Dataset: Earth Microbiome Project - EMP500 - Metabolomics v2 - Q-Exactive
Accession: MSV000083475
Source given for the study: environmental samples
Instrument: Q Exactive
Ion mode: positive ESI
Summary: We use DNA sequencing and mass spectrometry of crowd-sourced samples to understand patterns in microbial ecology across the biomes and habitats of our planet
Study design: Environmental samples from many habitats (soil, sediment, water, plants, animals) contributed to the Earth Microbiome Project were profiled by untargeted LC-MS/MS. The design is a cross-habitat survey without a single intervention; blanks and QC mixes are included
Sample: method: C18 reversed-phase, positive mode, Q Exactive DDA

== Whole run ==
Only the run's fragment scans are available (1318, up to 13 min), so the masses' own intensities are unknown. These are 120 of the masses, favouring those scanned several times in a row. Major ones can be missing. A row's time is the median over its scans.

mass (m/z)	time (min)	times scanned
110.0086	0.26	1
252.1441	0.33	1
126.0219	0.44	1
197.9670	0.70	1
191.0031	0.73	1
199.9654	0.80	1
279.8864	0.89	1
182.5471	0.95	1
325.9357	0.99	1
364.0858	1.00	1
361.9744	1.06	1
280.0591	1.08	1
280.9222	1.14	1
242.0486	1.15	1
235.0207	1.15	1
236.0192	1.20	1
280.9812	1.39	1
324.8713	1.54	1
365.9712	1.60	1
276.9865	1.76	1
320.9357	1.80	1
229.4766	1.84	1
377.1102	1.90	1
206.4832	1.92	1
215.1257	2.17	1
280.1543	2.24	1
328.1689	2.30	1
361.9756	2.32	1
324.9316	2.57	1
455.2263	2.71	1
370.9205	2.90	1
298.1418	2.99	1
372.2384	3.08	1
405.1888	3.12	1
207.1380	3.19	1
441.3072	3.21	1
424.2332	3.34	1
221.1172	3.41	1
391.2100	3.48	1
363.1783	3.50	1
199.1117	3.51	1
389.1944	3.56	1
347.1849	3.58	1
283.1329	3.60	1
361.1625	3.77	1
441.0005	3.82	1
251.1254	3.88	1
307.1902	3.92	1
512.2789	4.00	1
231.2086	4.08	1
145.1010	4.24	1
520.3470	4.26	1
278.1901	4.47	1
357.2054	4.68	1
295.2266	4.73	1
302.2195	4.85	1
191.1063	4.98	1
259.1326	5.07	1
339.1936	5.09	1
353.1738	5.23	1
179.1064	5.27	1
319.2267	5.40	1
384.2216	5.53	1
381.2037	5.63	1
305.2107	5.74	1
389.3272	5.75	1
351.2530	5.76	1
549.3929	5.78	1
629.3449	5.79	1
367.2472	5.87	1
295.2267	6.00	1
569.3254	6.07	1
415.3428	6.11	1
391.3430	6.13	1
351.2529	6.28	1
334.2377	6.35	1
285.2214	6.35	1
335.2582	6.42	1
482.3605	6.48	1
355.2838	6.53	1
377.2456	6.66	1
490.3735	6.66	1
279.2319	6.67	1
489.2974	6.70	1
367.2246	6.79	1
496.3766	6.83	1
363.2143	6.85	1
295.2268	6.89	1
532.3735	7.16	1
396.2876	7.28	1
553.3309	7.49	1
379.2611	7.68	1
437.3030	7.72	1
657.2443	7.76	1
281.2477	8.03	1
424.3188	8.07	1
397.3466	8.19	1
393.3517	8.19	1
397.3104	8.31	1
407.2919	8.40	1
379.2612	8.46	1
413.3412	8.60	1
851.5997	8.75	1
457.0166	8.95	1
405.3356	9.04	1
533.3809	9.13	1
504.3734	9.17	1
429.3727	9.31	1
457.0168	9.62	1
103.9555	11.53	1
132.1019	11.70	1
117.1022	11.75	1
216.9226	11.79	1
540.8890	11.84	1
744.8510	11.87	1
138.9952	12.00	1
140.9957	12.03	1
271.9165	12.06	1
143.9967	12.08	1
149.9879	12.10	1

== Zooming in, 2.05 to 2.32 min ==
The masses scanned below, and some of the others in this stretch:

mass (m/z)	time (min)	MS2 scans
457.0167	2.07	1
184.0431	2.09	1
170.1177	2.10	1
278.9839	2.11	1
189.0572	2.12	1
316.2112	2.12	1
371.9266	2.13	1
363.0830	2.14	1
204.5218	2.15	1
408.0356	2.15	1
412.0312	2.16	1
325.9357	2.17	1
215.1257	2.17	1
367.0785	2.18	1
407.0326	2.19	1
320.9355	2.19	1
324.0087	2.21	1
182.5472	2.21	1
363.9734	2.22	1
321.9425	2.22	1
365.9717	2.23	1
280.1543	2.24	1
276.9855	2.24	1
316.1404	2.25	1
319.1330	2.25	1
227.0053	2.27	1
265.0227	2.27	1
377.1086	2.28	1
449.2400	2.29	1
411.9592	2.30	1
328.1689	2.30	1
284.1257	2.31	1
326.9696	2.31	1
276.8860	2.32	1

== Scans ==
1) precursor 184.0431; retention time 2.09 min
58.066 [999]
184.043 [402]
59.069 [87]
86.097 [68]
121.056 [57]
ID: Fragments with one fitting formula: 58.066 C3H8N+. Tentative formulas, best first: C8H10NO2S+, score 0.41. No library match.

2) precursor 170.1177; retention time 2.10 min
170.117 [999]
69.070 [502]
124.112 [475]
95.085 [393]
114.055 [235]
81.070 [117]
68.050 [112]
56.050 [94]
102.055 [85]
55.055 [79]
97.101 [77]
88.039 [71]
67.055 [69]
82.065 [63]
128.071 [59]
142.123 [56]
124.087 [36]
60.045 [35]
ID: Ion formula C9H16NO2+; adduct and structure open. Class: Carboxylic acids and derivatives.

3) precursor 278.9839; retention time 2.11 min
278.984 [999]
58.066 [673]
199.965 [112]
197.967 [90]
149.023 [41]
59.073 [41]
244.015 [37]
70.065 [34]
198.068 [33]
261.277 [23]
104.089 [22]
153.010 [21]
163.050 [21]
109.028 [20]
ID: Fragments with one fitting formula: 58.066 C3H8N+. Tentative formulas, best first: C8H8ClN2O5S+, score 0.12. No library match.

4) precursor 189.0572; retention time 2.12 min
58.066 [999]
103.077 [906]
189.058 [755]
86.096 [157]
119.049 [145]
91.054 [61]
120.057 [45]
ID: No confident formula. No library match.

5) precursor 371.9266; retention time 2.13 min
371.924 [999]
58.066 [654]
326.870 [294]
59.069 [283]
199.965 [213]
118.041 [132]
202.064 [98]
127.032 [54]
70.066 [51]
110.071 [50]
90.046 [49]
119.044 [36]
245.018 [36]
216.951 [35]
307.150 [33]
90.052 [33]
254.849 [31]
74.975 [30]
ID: Neutral losses: C2H7N to 326.870. Fragments with one fitting formula: 110.071 C5H8N3+, 70.066 C4H8N+, 58.066 C3H8N+. No confident formula. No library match.

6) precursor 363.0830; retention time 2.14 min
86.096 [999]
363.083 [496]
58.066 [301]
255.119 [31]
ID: Fragments with one fitting formula: 86.096 C5H12N+, 58.066 C3H8N+. Commonly read as 86.096 (leucine or isoleucine immonium), though other structures fit. Tentative formulas, best first: C16H15N2O8+, score 0.15. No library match.

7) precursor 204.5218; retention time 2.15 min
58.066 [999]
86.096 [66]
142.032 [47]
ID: No confident formula. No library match.

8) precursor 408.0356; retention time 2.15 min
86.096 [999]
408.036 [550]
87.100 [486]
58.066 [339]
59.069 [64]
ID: Ion C15H25Br2N2O+, likely [M+H]+ of C15H24Br2N2O; structure open. What was isolated is the M+1 isotope of that ion.

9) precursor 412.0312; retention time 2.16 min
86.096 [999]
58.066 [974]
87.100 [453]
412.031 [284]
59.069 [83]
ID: Fragments with one fitting formula: 86.096 C5H12N+, 58.066 C3H8N+. Commonly read as 86.096 (leucine or isoleucine immonium), though other structures fit. No confident formula. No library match.

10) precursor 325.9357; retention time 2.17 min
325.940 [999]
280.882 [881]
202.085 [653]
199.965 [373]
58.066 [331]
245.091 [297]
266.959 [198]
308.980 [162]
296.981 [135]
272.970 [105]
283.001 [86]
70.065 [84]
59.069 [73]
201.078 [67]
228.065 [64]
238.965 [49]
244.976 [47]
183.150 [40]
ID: Fragments with one fitting formula: 70.065 C4H8N+, 58.066 C3H8N+. No confident formula. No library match.

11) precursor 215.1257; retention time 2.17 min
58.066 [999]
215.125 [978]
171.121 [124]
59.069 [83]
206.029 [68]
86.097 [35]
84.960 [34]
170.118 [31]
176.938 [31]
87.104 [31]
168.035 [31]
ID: Reads as inorganic or metal-containing ion. A better scan would help confirm this.

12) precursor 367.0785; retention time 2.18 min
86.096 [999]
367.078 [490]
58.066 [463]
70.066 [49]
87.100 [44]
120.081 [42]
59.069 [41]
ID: Fragments with one fitting formula: 86.096 C5H12N+, 58.066 C3H8N+. Commonly read as 86.096 (leucine or isoleucine immonium), though other structures fit. Tentative formulas, best first: C16H19N2O4S2+, score 0.20. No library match.

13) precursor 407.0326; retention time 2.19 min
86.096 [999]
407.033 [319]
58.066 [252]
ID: Ion C15H25Br2N2O+, likely [M+H]+ of C15H24Br2N2O; structure open. Class: Benzene and substituted derivatives.
Candidates for C15H24Br2N2O [M+H]+, with the chance of each:
- Aplysamine-1, CN(C)CCCOc1c(Br)cc(CCN(C)C)cc1Br (0.46)
- CNCCCc1cc(Br)c(OCCCN(C)C)c(Br)c1 (in silico) (0.03)
- other (0.51)

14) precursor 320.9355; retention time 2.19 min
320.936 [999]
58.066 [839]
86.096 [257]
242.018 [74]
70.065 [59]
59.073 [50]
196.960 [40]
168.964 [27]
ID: Fragments with one fitting formula: 86.096 C5H12N+, 70.065 C4H8N+, 58.066 C3H8N+. Commonly read as 86.096 (leucine or isoleucine immonium), though other structures fit. No confident formula. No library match.

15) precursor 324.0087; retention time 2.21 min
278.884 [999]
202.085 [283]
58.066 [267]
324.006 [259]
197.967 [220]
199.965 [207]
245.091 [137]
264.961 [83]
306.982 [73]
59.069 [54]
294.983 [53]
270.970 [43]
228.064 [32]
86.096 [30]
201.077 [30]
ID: Best ion formula, uncertain: C11H11BrN5O2+.

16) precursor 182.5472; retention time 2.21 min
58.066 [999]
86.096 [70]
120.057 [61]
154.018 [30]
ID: No confident formula. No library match.

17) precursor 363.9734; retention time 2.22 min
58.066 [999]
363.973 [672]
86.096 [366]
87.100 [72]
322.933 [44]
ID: C16H12BrClNO2+ fits the precursor's mass; [M+H]+ of C16H11BrClNO2. Structure not assigned.

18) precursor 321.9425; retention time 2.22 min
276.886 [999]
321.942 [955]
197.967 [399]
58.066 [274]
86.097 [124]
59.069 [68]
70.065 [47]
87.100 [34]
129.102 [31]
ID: Neutral losses: C2H7N to 276.886. Ion C10H14Br2NO+, likely [M+H]+ of C10H13Br2NO; structure open. A better scan would help confirm this.
Candidates for C10H13Br2NO [M+H]+, with the chance of each:
- 2,6-dibromo-4-[2-(dimethylamino)ethyl]phenol, CN(C)CCc1cc(Br)c(O)c(Br)c1 (0.25)
- other (0.75)

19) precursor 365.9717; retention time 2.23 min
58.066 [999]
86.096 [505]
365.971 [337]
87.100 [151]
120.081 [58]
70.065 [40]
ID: Fragments with one fitting formula: 120.081 C8H10N+, 86.096 C5H12N+, 58.066 C3H8N+. Commonly read as 86.096 (leucine or isoleucine immonium), though other structures fit. No confident formula. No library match.

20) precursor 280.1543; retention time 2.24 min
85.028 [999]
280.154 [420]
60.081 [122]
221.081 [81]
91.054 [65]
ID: [M]+ of Phenylacetyl-carnitine (C15H22NO4); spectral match. C[N+](C)(C)CC(CC(=O)O)OC(=O)Cc1ccccc1

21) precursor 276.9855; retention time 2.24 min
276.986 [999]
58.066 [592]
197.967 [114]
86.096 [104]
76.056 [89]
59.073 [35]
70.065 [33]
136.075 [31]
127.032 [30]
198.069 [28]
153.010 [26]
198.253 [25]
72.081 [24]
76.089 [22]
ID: Fragments with one fitting formula: 70.065 C4H8N+, 58.066 C3H8N+. No confident formula. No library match.

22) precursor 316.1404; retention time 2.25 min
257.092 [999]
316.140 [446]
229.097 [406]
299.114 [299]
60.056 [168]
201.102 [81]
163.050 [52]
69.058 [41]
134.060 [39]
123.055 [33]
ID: Ion C15H18N5O3+, likely [M+H]+ of C15H17N5O3; structure open.
Candidates for C15H17N5O3 [M+H]+, with the chance of each:
- N=C(N)NCCC=C1NC(=O)N(C=Cc2ccc(O)cc2)C1=O (0.20)
- N=C(N)NCCC=c1[nH]c(=O)c(=Cc2ccc(O)cc2)[nH]c1=O (in silico) (0.16)
- other (0.64)

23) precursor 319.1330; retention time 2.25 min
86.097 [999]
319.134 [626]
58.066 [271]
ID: Fragments with one fitting formula: 86.097 C5H12N+, 58.066 C3H8N+. Commonly read as 86.097 (leucine or isoleucine immonium), though other structures fit. Tentative formulas, best first: C13H23N2O5S+, score 0.09. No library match.

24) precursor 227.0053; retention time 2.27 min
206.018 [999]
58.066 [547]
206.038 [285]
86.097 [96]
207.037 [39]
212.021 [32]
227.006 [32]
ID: No confident formula. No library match.

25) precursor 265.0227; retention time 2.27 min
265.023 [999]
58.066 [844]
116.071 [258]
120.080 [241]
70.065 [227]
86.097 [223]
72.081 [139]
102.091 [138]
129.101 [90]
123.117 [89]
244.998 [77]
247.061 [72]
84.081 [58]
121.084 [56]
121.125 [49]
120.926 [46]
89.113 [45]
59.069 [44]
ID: Fragments with one fitting formula: 116.071 C5H10NO2+, 84.081 C5H10N+, 70.065 C4H8N+, 58.066 C3H8N+. Commonly read as 70.065 (proline immonium), though other structures fit. No confident formula. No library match.

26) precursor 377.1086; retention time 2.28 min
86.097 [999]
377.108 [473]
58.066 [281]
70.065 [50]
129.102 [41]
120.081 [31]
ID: Fragments with one fitting formula: 86.097 C5H12N+, 70.065 C4H8N+, 58.066 C3H8N+. Commonly read as 86.097 (leucine or isoleucine immonium), though other structures fit. No confident formula. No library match.

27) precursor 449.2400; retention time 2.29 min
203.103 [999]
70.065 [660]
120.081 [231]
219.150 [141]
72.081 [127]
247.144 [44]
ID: Ion C22H33N4O6+, likely [M+H]+ of C22H32N4O6; structure open. Class: Polypeptides.
Candidates for C22H32N4O6 [M+H]+, with the chance of each:
- CC(C)C(N)C(=O)NC(Cc1ccccc1)C(=O)N1CCCC1C(=O)NC(CO)C(=O)O (in silico) (0.21)
- other (0.79)

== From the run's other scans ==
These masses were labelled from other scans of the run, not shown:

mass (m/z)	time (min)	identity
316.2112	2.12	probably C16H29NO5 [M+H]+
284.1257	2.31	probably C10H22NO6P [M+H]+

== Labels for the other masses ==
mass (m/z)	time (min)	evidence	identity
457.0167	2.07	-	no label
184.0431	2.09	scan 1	no label
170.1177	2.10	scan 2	C9H16NO2+
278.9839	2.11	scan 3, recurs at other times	no label (perhaps background, or a peak's tail)
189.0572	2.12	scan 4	no label
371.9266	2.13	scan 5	no label
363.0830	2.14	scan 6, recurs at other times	no label (perhaps background, or a peak's tail)
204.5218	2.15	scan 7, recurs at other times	no label (perhaps background, or a peak's tail)
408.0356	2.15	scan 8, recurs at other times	perhaps an isotope peak of C15H25Br2N2O+ (perhaps background, or a peak's tail)
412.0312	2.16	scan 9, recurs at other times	no label (perhaps background, or a peak's tail)
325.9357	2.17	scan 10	no label
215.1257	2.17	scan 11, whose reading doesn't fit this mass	no label
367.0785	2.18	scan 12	no label
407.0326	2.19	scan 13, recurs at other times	probably C15H24Br2N2O [M+H]+ (perhaps background, or a peak's tail)
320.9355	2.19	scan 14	no label
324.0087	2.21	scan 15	tentatively C11H11BrN5O2+
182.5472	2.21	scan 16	no label
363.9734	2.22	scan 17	probably C16H11BrClNO2 [M+H]+
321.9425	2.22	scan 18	probably C10H13Br2NO [M+H]+
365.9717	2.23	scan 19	no label
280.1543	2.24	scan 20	putatively Phenylacetyl-carnitine, C15H22NO4 [M]+
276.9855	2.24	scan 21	no label
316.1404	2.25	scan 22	probably C15H17N5O3 [M+H]+
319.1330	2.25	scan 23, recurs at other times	no label (perhaps background, or a peak's tail)
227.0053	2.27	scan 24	no label
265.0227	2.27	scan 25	no label
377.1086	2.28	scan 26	no label
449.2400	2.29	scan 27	probably C22H32N4O6 [M+H]+
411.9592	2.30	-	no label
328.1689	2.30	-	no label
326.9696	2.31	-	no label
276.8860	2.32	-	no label